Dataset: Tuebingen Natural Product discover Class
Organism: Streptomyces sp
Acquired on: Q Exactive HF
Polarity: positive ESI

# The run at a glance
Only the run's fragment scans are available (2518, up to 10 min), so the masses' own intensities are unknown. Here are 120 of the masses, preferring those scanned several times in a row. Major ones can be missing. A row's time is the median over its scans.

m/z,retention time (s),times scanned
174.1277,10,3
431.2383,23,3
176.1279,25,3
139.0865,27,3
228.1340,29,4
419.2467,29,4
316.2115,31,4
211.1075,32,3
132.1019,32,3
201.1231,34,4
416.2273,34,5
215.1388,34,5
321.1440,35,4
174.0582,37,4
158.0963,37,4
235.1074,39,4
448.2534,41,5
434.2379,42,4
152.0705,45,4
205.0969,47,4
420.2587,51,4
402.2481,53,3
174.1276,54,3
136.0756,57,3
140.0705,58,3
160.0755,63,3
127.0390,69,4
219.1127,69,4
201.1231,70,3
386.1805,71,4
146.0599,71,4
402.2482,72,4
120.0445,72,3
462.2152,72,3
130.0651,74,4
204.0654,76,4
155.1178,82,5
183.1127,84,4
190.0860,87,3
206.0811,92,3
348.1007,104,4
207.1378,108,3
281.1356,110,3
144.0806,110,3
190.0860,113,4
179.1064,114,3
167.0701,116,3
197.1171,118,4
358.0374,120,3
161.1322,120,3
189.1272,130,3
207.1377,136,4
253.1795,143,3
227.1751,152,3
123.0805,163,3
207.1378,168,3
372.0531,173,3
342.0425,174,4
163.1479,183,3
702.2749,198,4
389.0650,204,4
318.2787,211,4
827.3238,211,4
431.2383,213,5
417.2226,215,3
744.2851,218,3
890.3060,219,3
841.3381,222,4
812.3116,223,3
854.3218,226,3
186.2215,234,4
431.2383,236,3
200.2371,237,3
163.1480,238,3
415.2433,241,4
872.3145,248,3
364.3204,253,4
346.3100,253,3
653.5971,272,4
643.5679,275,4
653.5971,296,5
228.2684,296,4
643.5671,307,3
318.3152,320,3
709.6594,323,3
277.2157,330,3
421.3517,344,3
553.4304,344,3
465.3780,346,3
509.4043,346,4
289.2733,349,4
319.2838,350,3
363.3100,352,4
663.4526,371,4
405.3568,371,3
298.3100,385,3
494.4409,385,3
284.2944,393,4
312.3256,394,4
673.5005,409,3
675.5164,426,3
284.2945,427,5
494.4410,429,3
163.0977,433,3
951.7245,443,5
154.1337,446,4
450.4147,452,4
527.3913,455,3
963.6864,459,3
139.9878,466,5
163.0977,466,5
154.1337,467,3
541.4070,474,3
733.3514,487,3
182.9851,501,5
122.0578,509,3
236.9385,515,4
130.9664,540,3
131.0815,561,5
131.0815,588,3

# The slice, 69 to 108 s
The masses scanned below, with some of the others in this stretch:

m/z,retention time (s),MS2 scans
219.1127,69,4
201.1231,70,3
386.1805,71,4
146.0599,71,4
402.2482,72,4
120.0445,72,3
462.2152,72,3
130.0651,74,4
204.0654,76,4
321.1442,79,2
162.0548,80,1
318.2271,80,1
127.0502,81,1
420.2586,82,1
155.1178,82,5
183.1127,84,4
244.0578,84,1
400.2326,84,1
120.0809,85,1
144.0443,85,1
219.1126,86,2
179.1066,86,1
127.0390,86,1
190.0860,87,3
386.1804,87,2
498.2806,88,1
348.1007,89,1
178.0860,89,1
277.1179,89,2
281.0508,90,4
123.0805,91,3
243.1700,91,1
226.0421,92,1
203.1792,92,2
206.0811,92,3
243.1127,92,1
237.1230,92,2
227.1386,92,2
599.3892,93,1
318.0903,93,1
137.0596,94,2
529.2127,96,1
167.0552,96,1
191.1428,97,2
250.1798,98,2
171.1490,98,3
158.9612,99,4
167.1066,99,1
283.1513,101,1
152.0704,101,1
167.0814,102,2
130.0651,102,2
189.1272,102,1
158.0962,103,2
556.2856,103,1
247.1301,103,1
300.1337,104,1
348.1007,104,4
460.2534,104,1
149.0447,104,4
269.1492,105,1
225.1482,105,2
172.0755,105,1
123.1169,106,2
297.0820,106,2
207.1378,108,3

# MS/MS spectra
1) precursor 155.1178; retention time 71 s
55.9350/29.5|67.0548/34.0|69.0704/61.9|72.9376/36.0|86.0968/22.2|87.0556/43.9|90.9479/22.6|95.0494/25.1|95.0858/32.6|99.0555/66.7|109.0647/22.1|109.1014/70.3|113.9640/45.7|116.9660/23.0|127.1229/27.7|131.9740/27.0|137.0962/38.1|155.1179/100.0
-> The ion is C8H15N2O+. This scan alone may not settle the call. Estimated probability 0.95.
Assigned peaks:
- 67.0548 C5H7+
- 69.0704 C5H9+
- 86.0968 C5H12N+
- 87.0556 C3H7N2O+
- 95.0494 C6H7O+
- 95.0858 C7H11+
- 99.0555 C4H7N2O+
- 109.0647 C7H9O+
- 127.1229 C7H15N2+
- 155.1179 precursor

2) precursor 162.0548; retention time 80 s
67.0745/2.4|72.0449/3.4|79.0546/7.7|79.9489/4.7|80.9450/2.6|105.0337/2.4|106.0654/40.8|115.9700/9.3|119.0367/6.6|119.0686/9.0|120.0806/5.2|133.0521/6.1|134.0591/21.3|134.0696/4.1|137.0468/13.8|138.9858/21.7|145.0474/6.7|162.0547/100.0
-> The ion is C9H8NO2+.

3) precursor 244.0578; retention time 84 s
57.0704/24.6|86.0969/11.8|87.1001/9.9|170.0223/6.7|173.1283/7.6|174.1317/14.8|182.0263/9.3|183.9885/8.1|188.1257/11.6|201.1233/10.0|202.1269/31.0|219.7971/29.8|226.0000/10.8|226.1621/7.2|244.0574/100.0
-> By mass alone: 86.0969 C5H12N+, 57.0704 C4H9+.

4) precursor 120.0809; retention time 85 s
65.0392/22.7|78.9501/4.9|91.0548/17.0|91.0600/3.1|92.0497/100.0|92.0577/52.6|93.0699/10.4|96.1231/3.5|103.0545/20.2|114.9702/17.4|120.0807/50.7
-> Precursor loses NH3 to 103.0545, HCN to 93.0699, C2H4 to 92.0497. By mass alone: 103.0545 C8H7+, 93.0699 C7H9+, 92.0497 C6H6N+, 91.0548 C7H7+.

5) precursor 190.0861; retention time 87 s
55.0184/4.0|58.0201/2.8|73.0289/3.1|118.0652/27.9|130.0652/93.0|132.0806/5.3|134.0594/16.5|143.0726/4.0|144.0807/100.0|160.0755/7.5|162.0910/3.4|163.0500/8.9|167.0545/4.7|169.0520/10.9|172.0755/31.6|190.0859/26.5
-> C11H12NO2+; most likely C11H11NO2 as [M+H]+. No structure assigned. Estimated probability 0.89. Class: Indoles and derivatives.
Assigned peaks:
- 55.0184 C3H3O+
- 118.0652 C8H8N+
- 130.0652 C9H8N+
- 132.0806 C9H10N+
- 134.0594 C8H8NO+
- 144.0807 C10H10N+
- 160.0755 C10H10NO+
- 172.0755 C11H10NO+
- 190.0859 precursor
Structure candidates for C11H11NO2 [M+H]+, most likely first:
- 25% 2-hydroxy-3-(1H-indol-3-yl)propanal, O=CC(O)Cc1c[nH]c2ccccc12
- 5% 2-hydroxy-3-(1H-indol-2-yl)propanal, O=CC(O)Cc1cc2ccccc2[nH]1
- 70% other

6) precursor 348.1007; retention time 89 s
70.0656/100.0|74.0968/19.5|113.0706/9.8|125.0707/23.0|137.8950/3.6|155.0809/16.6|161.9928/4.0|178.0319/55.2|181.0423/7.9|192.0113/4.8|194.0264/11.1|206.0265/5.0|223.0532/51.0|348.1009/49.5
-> C16H18N3O4S+; most likely C16H17N3O4S as [M+H]+. No structure assigned. Estimated probability 0.89.
Assigned peaks:
- 70.0656 C4H8N+
- 74.0968 C4H12N+
- 113.0706 C5H9N2O+
- 125.0707 C6H9N2O+
- 155.0809 C7H11N2O2+
- 178.0319 C9H8NOS+
- 181.0423 C8H9N2OS+
- 192.0113 C9H6NO2S+
- 194.0264 C9H8NO2S+
- 206.0265 C10H8NO2S+
- 223.0532 C10H11N2O2S+
- 348.1009 precursor

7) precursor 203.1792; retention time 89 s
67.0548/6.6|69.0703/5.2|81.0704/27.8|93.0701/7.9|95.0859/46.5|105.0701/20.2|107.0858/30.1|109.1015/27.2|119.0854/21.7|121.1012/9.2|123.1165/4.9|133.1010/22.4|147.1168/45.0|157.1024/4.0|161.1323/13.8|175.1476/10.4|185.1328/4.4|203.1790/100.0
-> The ion is C15H23+. Estimated probability 1.00.
Assigned peaks:
- 67.0548 C5H7+
- 69.0703 C5H9+
- 81.0704 C6H9+
- 93.0701 C7H9+
- 95.0859 C7H11+
- 105.0701 C8H9+
- 107.0858 C8H11+
- 109.1015 C8H13+
- 119.0854 C9H11+
- 121.1012 C9H13+
- 123.1165 C9H15+
- 133.1010 C10H13+
- 147.1168 C11H15+
- 161.1323 C12H17+
- 175.1476 C13H19+
- 203.1790 precursor

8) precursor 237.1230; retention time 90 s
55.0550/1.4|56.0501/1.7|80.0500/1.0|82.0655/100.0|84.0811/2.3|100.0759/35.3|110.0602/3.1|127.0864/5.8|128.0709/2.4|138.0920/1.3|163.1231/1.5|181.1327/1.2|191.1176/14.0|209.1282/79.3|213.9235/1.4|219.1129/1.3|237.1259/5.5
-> The ion is C12H17N2O3+. Estimated probability 0.99.
Assigned peaks:
- 82.0655 C5H8N+
- 100.0759 C5H10NO+
- 127.0864 C6H11N2O+
- 191.1176 C11H15N2O+
- 209.1282 C11H17N2O2+
- 237.1259 precursor

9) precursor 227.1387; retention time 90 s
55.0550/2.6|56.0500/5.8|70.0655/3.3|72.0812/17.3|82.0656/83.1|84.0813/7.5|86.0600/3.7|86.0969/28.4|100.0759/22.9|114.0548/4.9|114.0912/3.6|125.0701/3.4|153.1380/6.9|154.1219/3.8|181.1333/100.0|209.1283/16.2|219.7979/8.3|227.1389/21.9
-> C11H19N2O3+; most likely C11H18N2O3 as [M+H]+. No structure assigned. Estimated probability 0.91. Class: Carboxylic acids and derivatives.
Assigned peaks:
- 56.0500 C3H6N+
- 72.0812 C4H10N+
- 82.0656 C5H8N+
- 84.0813 C5H10N+
- 86.0969 C5H12N+
- 100.0759 C5H10NO+
- 114.0548 C5H8NO2+
- 153.1380 C9H17N2+
- 181.1333 C10H17N2O+
- 209.1283 C11H17N2O2+
- 227.1389 precursor
Structure candidates for C11H18N2O3 [M+H]+, most likely first:
- 9% CC(C)C(NC(=O)C1CCC=CN1)C(=O)O (in silico)
- 3% CC(C)C1NC(=O)C2CCCC(O)N2C1=O (in silico)
- 88% other

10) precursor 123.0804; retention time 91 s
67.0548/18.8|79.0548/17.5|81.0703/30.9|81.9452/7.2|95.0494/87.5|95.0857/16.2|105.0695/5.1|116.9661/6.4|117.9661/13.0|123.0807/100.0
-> C8H11O+; most likely C8H10O as [M+H]+. No structure assigned. Estimated probability 0.93.
Assigned peaks:
- 67.0548 C5H7+
- 79.0548 C6H7+
- 81.0703 C6H9+
- 95.0494 C6H7O+
- 95.0857 C7H11+
- 105.0695 C8H9+
- 123.0807 precursor
Structure candidates for C8H10O [M+H]+, most likely first:
- 19% 4-Ethylphenol, CCc1ccc(O)cc1
- 5% 2-Ethylphenol, CCc1ccccc1O
- 5% 3-Ethylphenol, CCc1cccc(O)c1
- 71% other

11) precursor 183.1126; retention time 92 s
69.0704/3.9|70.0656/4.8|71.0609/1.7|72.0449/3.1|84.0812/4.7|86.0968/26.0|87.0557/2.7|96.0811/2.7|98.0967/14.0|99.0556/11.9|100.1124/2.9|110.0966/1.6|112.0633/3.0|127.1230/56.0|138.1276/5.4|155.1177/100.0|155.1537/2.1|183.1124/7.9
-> The ion is C9H15N2O2+. Estimated probability 0.97. Class: Carboxylic acids and derivatives.
Assigned peaks:
- 70.0656 C4H8N+
- 84.0812 C5H10N+
- 86.0968 C5H12N+
- 98.0967 C6H12N+
- 99.0556 C4H7N2O+
- 127.1230 C7H15N2+
- 155.1177 C8H15N2O+
- 183.1124 precursor

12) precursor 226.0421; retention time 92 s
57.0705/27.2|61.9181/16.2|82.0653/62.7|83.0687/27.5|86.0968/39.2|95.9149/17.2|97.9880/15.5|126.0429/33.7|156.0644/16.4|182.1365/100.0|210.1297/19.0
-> Not annotated.

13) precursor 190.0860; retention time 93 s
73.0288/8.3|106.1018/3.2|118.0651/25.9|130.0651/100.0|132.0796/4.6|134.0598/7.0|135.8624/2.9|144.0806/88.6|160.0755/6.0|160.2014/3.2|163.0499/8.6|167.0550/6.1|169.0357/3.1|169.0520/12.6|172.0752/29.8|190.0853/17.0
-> C11H12NO2+; most likely C11H11NO2 as [M+H]+. No structure assigned. Estimated probability 0.89. Class: Indoles and derivatives.
Assigned peaks:
- 73.0288 C3H5O2+
- 118.0651 C8H8N+
- 130.0651 C9H8N+
- 134.0598 C8H8NO+
- 144.0806 C10H10N+
- 160.0755 C10H10NO+
- 172.0752 C11H10NO+
- 190.0853 precursor
Structure candidates for C11H11NO2 [M+H]+, most likely first:
- 25% 2-hydroxy-3-(1H-indol-3-yl)propanal, O=CC(O)Cc1c[nH]c2ccccc12
- 5% 2-hydroxy-3-(1H-indol-2-yl)propanal, O=CC(O)Cc1cc2ccccc2[nH]1
- 70% other

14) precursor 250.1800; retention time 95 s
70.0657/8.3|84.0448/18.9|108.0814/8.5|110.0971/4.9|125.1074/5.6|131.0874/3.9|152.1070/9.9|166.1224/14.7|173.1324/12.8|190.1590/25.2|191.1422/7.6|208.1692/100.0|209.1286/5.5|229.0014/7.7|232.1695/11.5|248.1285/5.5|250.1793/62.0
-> The ion is C15H24NO2+. Estimated probability 0.99.
Assigned peaks:
- 70.0657 C4H8N+
- 84.0448 C4H6NO+
- 108.0814 C7H10N+
- 110.0971 C7H12N+
- 152.1070 C9H14NO+
- 166.1224 C10H16NO+
- 173.1324 C13H17+
- 190.1590 C13H20N+
- 208.1692 C13H22NO+
- 232.1695 C15H22NO+
- 250.1793 precursor

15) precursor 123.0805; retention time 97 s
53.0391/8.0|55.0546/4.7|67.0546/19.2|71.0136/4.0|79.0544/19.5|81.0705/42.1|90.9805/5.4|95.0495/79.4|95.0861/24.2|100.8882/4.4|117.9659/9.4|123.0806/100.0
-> C8H11O+; most likely C8H10O as [M+H]+. No structure assigned. Estimated probability 0.92.
Assigned peaks:
- 53.0391 C4H5+
- 55.0546 C4H7+
- 67.0546 C5H7+
- 79.0544 C6H7+
- 81.0705 C6H9+
- 95.0495 C6H7O+
- 95.0861 C7H11+
- 123.0806 precursor
Structure candidates for C8H10O [M+H]+, most likely first:
- 19% 4-Ethylphenol, CCc1ccc(O)cc1
- 5% 2-Ethylphenol, CCc1ccccc1O
- 5% 3-Ethylphenol, CCc1cccc(O)c1
- 71% other

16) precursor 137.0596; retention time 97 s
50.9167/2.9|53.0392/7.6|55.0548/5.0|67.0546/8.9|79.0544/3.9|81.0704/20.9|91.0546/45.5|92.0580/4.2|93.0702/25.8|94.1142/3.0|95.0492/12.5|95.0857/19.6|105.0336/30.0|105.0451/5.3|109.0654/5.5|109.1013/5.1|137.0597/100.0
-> The ion is C8H9O2+. Estimated probability 1.00. Class: Benzene and substituted derivatives.
Assigned peaks:
- 53.0392 C4H5+
- 55.0548 C4H7+
- 67.0546 C5H7+
- 79.0544 C6H7+
- 81.0704 C6H9+
- 91.0546 C7H7+
- 93.0702 C7H9+
- 95.0492 C6H7O+
- 105.0336 C7H5O+
- 109.0654 C7H9O+
- 137.0597 precursor

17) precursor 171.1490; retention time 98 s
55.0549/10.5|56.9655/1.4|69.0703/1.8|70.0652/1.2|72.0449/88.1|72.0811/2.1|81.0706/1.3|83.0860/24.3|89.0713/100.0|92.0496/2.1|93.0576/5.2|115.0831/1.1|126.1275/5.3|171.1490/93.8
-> C9H19N2O+; most likely C9H18N2O as [M+H]+. No structure assigned. Estimated probability 0.90.
Assigned peaks:
- 55.0549 C4H7+
- 72.0449 C3H6NO+
- 83.0860 C6H11+
- 89.0713 C3H9N2O+
- 126.1275 C8H16N+
- 171.1490 precursor
Structure candidates for C9H18N2O [M+H]+, most likely first:
- 28% 3-Cyclohexyl-1,1-dimethylurea, CN(C)C(=O)NC1CCCCC1
- 72% other

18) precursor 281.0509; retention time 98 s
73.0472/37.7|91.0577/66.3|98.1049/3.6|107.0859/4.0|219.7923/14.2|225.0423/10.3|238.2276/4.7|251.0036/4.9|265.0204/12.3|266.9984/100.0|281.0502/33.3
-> Likely siloxane background ion. Estimated probability 0.95.

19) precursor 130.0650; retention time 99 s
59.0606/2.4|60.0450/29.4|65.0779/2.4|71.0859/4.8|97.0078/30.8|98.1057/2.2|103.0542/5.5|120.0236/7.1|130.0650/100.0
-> The ion is C9H8N+. This scan alone may not settle the call.

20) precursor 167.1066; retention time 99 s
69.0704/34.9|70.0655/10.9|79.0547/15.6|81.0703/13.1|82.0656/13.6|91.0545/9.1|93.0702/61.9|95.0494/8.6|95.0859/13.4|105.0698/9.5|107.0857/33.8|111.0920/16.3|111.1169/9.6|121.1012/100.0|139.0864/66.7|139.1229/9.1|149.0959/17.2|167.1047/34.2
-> Precursor loses H2O to 149.0959, CH2O2 to 121.1012, C2H4O2 to 107.0857. By mass alone: 149.0959 C10H13O+, 139.0864 C7H11N2O+, 121.1012 C9H13+, 111.1169 C8H15+, 111.0920 C6H11N2+, 107.0857 C8H11+, 105.0698 C8H9+, 95.0859 C7H11+, 95.0494 C6H7O+, 93.0702 C7H9+, 91.0545 C7H7+, 81.0703 C6H9+, 79.0547 C6H7+, 69.0704 C5H9+.

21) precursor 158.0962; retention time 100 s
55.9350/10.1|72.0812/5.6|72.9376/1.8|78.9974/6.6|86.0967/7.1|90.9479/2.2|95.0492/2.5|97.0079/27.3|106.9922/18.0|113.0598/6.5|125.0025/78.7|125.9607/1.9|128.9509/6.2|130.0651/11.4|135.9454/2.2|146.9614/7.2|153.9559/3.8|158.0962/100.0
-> Precursor loses C2H4 to 130.0651. By mass alone: 130.0651 C9H8N+.

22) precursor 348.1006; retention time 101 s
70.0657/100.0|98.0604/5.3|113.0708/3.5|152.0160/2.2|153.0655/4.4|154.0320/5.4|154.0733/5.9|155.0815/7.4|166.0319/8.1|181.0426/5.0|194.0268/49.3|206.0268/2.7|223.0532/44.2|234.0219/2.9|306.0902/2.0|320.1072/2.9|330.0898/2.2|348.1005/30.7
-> C16H18N3O4S+; most likely C16H17N3O4S as [M+H]+. No structure assigned. Estimated probability 0.98.
Assigned peaks:
- 70.0657 C4H8N+
- 98.0604 C5H8NO+
- 153.0655 C7H9N2O2+
- 154.0320 C7H8NOS+
- 155.0815 C7H11N2O2+
- 166.0319 C8H8NOS+
- 181.0426 C8H9N2OS+
- 194.0268 C9H8NO2S+
- 223.0532 C10H11N2O2S+
- 348.1005 precursor

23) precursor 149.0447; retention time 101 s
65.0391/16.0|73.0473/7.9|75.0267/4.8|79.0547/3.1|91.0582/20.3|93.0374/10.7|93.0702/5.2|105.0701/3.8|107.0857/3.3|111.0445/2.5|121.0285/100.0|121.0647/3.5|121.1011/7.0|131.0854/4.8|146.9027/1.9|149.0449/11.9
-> Not annotated.

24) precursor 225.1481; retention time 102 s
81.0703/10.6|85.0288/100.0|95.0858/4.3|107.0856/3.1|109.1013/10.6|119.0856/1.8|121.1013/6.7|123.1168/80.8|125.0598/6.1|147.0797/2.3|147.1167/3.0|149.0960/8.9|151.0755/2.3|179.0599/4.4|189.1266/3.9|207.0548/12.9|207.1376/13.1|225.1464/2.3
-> The ion is C13H21O3+. Estimated probability 1.00.
Assigned peaks:
- 81.0703 C6H9+
- 85.0288 C4H5O2+
- 95.0858 C7H11+
- 109.1013 C8H13+
- 121.1013 C9H13+
- 123.1168 C9H15+
- 125.0598 C7H9O2+
- 149.0960 C10H13O+
- 207.1376 C13H19O2+
- 225.1464 precursor

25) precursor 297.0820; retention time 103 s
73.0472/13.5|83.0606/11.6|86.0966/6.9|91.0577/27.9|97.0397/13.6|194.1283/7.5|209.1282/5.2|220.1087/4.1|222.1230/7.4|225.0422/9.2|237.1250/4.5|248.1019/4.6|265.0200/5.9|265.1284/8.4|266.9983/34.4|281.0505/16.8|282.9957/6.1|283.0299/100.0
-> Probably not a sample metabolite as such: iron adduct ion, FeC10H25O4S+. Estimated probability 0.68.

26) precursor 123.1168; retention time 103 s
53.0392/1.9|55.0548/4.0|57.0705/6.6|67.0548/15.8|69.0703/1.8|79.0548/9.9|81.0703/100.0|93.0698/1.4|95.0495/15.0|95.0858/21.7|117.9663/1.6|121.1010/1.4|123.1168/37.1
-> The ion is C9H15+. Estimated probability 1.00.
Assigned peaks:
- 55.0548 C4H7+
- 57.0705 C4H9+
- 67.0548 C5H7+
- 79.0548 C6H7+
- 81.0703 C6H9+
- 95.0858 C7H11+
- 123.1168 precursor

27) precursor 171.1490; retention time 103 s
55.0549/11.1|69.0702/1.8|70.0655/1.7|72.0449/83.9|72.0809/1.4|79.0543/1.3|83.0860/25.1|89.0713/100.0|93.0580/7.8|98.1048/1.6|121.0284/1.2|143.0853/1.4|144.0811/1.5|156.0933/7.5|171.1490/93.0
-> C9H19N2O+; most likely C9H18N2O as [M+H]+. No structure assigned. Estimated probability 0.90.
Assigned peaks:
- 55.0549 C4H7+
- 72.0449 C3H6NO+
- 83.0860 C6H11+
- 89.0713 C3H9N2O+
- 171.1490 precursor
Structure candidates for C9H18N2O [M+H]+, most likely first:
- 28% 3-Cyclohexyl-1,1-dimethylurea, CN(C)C(=O)NC1CCCCC1
- 72% other

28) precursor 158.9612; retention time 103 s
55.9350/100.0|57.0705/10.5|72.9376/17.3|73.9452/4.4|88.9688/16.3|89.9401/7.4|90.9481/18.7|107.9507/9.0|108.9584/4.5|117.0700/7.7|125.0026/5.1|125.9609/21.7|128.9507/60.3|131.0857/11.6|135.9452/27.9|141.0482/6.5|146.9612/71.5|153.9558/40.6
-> Likely inorganic or metal-containing ion. Estimated probability 0.80.

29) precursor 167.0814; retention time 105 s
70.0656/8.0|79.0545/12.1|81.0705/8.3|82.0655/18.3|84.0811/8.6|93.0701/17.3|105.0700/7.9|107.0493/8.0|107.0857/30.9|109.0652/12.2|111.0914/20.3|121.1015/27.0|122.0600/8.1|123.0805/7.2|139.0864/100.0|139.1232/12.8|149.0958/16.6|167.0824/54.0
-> The ion is C8H11N2O2+. Estimated probability 0.98.
Assigned peaks:
- 70.0656 C4H8N+
- 79.0545 C6H7+
- 81.0705 C6H9+
- 82.0655 C5H8N+
- 84.0811 C5H10N+
- 93.0701 C7H9+
- 107.0493 C7H7O+
- 109.0652 C7H9O+
- 111.0914 C6H11N2+
- 122.0600 C7H8NO+
- 139.0864 C7H11N2O+
- 167.0824 precursor

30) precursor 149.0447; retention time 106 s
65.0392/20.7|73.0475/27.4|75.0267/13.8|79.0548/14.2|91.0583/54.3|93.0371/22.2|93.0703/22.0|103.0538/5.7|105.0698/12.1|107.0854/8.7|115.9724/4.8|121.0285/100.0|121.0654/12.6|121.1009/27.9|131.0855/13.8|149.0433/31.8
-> No confident match or formula.

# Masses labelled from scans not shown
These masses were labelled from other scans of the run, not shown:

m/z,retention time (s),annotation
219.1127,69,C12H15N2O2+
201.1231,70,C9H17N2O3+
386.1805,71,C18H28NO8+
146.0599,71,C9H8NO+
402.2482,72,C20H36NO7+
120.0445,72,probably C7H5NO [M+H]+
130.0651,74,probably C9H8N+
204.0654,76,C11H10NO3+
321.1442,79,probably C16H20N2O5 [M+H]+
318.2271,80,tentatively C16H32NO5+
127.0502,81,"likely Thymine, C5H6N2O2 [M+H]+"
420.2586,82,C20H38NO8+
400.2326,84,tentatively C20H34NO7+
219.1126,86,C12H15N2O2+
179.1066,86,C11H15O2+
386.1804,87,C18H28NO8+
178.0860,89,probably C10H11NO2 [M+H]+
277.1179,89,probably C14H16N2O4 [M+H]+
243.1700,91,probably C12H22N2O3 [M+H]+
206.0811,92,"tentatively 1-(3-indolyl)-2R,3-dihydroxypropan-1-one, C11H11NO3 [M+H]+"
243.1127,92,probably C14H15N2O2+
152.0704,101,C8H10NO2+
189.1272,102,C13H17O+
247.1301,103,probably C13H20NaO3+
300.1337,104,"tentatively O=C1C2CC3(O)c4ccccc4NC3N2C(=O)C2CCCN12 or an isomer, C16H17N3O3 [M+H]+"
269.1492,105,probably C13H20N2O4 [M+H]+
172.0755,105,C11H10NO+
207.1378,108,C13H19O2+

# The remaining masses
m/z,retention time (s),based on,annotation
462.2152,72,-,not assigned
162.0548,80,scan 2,probably C9H8NO2+
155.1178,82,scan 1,probably C8H15N2O+
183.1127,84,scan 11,C9H15N2O2+
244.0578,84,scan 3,not assigned
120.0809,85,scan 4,not assigned
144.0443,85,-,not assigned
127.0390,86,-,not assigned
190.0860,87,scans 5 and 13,probably C11H11NO2 [M+H]+
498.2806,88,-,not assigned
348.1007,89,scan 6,probably C16H17N3O4S [M+H]+
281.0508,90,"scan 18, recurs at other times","probably a siloxane background ion (perhaps background, or a peak's tail)"
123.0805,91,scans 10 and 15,probably C8H10O [M+H]+
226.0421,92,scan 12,not assigned
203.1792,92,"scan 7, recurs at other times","C15H23+ (perhaps background, or a peak's tail)"
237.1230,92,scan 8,C12H17N2O3+
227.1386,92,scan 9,probably C11H18N2O3 [M+H]+
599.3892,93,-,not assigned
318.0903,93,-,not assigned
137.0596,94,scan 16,C8H9O2+
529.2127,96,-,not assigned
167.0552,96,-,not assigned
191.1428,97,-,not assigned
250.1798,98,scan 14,C15H24NO2+
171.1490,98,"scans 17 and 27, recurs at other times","probably C9H18N2O [M+H]+ (perhaps background, or a peak's tail)"
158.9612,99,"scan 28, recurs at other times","probably an inorganic or metal-containing ion (perhaps background, or a peak's tail)"
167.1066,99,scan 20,not assigned
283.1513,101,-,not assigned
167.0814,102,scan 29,C8H11N2O2+
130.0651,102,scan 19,probably C9H8N+
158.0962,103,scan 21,not assigned
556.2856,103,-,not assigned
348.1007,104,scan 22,probably C16H17N3O4S [M+H]+
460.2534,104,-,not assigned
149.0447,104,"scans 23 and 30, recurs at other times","not assigned (perhaps background, or a peak's tail)"
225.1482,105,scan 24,C13H21O3+
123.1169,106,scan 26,C9H15+
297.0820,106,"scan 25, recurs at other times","probably an iron adduct ion (perhaps background, or a peak's tail)"